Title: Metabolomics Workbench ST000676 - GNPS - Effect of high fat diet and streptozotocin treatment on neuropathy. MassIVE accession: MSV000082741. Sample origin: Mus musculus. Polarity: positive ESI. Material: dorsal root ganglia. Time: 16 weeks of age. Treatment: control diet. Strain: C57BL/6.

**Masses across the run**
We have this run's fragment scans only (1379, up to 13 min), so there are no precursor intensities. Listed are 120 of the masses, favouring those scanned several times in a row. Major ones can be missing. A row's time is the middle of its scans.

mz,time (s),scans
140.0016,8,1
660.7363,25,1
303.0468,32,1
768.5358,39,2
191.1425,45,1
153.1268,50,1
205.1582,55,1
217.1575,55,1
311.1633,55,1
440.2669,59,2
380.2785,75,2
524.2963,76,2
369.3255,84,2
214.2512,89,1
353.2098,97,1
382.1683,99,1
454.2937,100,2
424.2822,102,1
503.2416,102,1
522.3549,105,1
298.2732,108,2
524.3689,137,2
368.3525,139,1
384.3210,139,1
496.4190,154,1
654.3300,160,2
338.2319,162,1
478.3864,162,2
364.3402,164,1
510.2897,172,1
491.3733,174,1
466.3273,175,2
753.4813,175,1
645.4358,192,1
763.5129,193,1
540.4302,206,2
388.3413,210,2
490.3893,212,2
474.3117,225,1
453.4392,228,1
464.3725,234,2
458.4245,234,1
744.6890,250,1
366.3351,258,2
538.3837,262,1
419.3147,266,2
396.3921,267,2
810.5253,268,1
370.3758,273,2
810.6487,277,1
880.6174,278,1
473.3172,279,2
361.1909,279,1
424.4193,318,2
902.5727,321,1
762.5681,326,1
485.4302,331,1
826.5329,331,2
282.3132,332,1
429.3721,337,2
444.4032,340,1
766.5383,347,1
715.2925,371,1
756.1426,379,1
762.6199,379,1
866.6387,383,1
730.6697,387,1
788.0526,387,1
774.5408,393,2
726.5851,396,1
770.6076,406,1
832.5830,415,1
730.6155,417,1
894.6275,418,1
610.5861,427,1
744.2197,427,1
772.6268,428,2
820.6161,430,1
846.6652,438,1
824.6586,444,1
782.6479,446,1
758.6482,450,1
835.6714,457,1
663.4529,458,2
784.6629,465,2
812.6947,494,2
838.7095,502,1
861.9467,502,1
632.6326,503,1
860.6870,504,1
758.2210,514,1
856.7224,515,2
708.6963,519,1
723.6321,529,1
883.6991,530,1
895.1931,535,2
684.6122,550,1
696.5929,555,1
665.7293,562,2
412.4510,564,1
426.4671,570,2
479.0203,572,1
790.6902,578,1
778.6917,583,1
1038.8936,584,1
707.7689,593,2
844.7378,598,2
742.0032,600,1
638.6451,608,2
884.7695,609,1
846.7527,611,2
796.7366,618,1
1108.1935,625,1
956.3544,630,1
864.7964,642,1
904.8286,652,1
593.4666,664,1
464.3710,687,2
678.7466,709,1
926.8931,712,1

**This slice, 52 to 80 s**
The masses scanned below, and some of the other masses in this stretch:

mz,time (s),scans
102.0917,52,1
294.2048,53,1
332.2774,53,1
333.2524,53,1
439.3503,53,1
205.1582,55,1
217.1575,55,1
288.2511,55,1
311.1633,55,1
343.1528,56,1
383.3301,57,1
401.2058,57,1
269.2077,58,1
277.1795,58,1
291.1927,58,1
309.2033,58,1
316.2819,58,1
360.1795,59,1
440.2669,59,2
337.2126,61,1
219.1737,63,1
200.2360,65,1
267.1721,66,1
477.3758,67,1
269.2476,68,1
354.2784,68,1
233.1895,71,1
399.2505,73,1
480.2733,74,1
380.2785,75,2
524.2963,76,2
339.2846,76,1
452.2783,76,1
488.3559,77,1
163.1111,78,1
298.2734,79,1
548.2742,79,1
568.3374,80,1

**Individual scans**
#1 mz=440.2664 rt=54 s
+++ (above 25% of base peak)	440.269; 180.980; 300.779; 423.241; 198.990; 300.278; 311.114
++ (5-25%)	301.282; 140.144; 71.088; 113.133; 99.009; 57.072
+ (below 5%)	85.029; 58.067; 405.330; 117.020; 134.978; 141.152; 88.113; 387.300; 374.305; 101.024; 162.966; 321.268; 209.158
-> [M+NH4]+ of C20H38O7S; best candidate, uncertain: Docusate, CCCCC(CC)COC(=O)CC(C(=O)OCC(CC)CCCC)S(=O)(=O)O. Class: Fatty Acyls.
Fragment ions:
- 440.269: precursor
- 423.241: C20H39O7S+
- 311.114: C12H23O7S+
- 198.990: C4H7O7S+
- 180.980: C4H5O6S+
- 85.029: C4H5O2+
Chance of each structure for C20H38O7S [M+NH4]+:
- Docusate, CCCCC(CC)COC(=O)CC(C(=O)OCC(CC)CCCC)S(=O)(=O)O, p=52%
- 1,4-dioctoxy-1,4-dioxobutane-2-sulfonic acid, CCCCCCCCOC(=O)CC(C(=O)OCCCCCCCC)S(=O)(=O)O, p=7%
- 1,4-bis(6-methylheptoxy)-1,4-dioxobutane-2-sulfonic acid, CC(C)CCCCCOC(=O)CC(C(=O)OCCCCCC(C)C)S(=O)(=O)O, p=6%
- 1,4-bis(2-methylheptoxy)-1,4-dioxobutane-2-sulfonic acid, CCCCCC(C)COC(=O)CC(C(=O)OCC(C)CCCCC)S(=O)(=O)O, p=6%
- CC(COC(=O)CC(C(=O)OCC(C)CC(C)(C)C)S(=O)(=O)O)CC(C)(C)C, p=5%
- not listed, p=24%

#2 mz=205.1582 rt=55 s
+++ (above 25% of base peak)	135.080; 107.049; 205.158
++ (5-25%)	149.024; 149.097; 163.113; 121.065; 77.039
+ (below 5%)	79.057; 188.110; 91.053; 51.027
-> Composition C14H21O+; not identified further.
Fragment ions:
- 205.158: precursor
- 149.097: C10H13O+
- 135.080: C9H11O+
- 121.065: C8H9O+
- 107.049: C7H7O+
- 77.039: C6H5+

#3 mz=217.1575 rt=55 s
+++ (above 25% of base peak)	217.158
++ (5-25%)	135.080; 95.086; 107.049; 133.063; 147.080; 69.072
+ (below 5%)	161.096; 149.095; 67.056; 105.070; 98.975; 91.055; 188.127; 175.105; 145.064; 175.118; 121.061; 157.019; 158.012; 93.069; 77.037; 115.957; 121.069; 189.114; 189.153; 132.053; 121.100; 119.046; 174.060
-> Composition C15H21O+; not identified further.
Fragment ions:
- 217.158: precursor
- 161.096: C11H13O+
- 147.080: C10H11O+
- 145.064: C10H9O+
- 135.080: C9H11O+
- 107.049: C7H7O+
- 105.070: C8H9+
- 95.086: C7H11+

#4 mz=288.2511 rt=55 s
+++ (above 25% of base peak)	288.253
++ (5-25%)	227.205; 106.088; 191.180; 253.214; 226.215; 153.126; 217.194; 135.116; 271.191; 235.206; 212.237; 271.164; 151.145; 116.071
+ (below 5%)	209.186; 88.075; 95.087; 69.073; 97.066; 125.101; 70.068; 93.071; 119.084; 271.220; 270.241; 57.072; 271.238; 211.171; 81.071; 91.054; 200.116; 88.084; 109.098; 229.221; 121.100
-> Composition C16H34NO3+; not identified further. A better scan would help confirm this.

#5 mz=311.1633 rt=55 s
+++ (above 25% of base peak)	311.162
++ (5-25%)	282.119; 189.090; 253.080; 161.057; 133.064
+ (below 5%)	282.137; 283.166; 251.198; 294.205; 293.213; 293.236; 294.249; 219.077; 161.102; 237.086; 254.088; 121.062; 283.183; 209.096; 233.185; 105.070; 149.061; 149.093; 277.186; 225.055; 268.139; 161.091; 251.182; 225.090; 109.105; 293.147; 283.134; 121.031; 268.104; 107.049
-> Ion formula probably C20H23O3+.

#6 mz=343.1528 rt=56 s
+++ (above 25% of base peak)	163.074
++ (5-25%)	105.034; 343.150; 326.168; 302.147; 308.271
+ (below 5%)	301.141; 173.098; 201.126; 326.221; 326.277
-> Composition C20H23O5+; not identified further. A better scan would help confirm this.

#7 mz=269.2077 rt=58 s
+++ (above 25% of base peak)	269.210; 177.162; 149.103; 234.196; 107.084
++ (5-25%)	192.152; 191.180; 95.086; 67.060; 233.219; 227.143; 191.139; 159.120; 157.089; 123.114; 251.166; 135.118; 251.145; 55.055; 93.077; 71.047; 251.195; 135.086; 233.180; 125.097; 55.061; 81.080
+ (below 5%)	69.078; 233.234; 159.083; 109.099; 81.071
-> No annotation.

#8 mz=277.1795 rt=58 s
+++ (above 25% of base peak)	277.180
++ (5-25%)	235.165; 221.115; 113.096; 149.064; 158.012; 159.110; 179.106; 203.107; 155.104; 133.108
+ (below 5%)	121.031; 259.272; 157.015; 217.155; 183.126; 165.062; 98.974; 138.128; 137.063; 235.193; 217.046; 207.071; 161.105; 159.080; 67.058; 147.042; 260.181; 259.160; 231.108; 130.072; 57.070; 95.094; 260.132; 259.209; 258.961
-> Ion formula probably C17H25O3+.

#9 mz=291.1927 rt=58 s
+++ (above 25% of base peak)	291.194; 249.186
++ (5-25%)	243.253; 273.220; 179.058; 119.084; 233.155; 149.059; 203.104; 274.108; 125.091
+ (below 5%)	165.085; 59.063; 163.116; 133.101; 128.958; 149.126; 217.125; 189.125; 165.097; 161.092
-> Ion formula probably C16H28NaO3+. This ion alone may not settle the call.

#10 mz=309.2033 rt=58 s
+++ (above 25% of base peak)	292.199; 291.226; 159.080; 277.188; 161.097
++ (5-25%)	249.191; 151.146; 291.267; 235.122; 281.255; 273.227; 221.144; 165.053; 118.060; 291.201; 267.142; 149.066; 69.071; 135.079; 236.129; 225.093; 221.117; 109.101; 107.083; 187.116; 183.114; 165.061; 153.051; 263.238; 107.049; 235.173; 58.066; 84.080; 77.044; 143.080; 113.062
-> Mass differences fit HCl to 273.227. Small ions: 109.101 C8H13+.

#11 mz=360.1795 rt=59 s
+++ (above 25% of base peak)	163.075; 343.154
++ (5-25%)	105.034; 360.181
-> [M+NH4]+ of C20H22O5; a weak lead is Di(propylene glycol) dibenzoate, CC(COCC(C)OC(=O)c1ccccc1)OC(=O)c1ccccc1 or something close to it.
Fragment ions:
- 360.181: precursor
- 343.154: C20H23O5+
- 163.075: C10H11O2+
Chance of each structure for C20H22O5 [M+NH4]+:
- Di(propylene glycol) dibenzoate, CC(COCC(C)OC(=O)c1ccccc1)OC(=O)c1ccccc1, p=40%
- 3-(3-benzoyloxypropoxy)propyl benzoate, O=C(OCCCOCCCOC(=O)c1ccccc1)c1ccccc1, p=8%
- 2-(2-benzoyloxypropoxy)propyl benzoate, CC(COC(=O)c1ccccc1)OCC(C)OC(=O)c1ccccc1, p=4%
- 2-(1-benzoyloxypropan-2-yloxy)propyl benzoate, CC(COC(=O)c1ccccc1)OC(C)COC(=O)c1ccccc1, p=3%
- not listed, p=45%

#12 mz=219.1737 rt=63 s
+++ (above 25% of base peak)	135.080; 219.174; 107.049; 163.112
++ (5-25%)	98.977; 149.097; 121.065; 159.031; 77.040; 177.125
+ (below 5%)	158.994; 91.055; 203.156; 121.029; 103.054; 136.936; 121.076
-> Composition C15H23O+; not identified further.
Fragment ions:
- 219.174: precursor
- 163.112: C11H15O+
- 149.097: C10H13O+
- 135.080: C9H11O+
- 121.065: C8H9O+
- 107.049: C7H7O+

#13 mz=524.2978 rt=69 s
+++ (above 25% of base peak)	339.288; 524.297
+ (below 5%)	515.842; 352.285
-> Composition C24H47NO9P+; not identified further. Class: Glycerophospholipids.
Fragment ions:
- 524.297: precursor
- 339.288: C21H39O3+

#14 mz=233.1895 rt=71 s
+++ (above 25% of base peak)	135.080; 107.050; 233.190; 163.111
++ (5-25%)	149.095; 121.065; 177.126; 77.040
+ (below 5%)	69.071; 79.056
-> Composition C16H25O+; not identified further.
Fragment ions:
- 233.190: precursor
- 177.126: C12H17O+
- 163.111: C11H15O+
- 149.095: C10H13O+
- 135.080: C9H11O+
- 121.065: C8H9O+
- 107.050: C7H7O+

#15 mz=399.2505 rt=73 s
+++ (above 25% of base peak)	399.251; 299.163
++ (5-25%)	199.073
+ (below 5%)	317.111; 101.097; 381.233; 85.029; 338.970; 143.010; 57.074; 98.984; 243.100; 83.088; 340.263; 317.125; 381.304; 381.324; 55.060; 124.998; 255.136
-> Neutral formula C18H39O7P ([M+H]+); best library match Tri(butoxyethyl)phosphate, SMILES CCCCOCCOP(=O)(OCCOCCCC)OCCOCCCC. Ambiguous: CCCCOC(C)OP(=O)(OC(C)OCCCC)OC(C)OCCCC fits too. Compound class: Organic phosphoric acids and derivatives.
Fragment ions:
- 399.251: precursor
- 299.163: C12H28O6P+
- 255.136: C10H24O5P+
- 243.100: C8H20O6P+
- 199.073: C6H16O5P+
- 143.010: C2H8O5P+
- 98.984: H4O4P+

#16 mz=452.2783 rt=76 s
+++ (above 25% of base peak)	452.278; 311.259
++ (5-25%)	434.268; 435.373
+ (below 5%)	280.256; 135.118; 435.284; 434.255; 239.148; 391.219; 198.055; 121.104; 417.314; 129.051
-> Level 3: LPE 16:1 | C21H42NO7P | [M+H]+.
Fragment ions:
- 452.278: precursor
- 434.268: C21H41NO6P+
- 311.259: C19H35O3+
- 135.118: C10H15+

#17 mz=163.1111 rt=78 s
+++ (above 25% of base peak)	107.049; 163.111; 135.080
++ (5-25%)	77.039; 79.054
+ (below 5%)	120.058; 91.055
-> Composition C11H15O+; not identified further.
Fragment ions:
- 163.111: precursor
- 135.080: C9H11O+
- 107.049: C7H7O+
- 79.054: C6H7+
- 77.039: C6H5+

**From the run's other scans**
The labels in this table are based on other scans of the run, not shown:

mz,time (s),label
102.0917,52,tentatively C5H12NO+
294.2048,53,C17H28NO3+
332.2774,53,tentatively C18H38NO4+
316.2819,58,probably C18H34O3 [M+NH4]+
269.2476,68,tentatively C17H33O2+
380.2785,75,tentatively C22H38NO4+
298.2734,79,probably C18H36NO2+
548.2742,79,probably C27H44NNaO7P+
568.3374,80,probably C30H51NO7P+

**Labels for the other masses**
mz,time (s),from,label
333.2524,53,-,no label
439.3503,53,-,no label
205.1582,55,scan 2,C14H21O+
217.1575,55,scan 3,C15H21O+
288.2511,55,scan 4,probably C16H34NO3+
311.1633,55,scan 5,tentatively C20H23O3+
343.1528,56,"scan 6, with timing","probably [M+H]+ of the molecule that gives 360.1795 (tentatively Di(propylene glycol) dibenzoate or an isomer), usually a lab contaminant"
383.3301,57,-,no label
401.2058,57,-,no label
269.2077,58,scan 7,no label
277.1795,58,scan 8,tentatively C17H25O3+
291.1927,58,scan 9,tentatively C16H28NaO3+
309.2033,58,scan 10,no label
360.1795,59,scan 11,"tentatively Di(propylene glycol) dibenzoate or an isomer, C20H22O5 [M+NH4]+, usually a lab contaminant"
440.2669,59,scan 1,"tentatively Docusate, C20H38O7S [M+NH4]+, usually a lab contaminant"
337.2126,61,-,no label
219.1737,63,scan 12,C15H23O+
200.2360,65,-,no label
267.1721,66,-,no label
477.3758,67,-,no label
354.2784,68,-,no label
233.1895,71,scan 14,C16H25O+
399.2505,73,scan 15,"putatively Tri(butoxyethyl)phosphate or an isomer, C18H39O7P [M+H]+, usually a lab contaminant"
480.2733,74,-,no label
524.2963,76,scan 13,C24H47NO9P+
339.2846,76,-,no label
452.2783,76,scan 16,"LPE 16:1, C21H42NO7P [M+H]+"
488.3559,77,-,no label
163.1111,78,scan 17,C11H15O+

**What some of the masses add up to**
- At 59 s, 2 masses probably come from one molecule, tentatively Di(propylene glycol) dibenzoate or an isomer (C20H22O5), usually a lab contaminant: 360.1795 [M+NH4]+ and 343.1528 [M+H]+.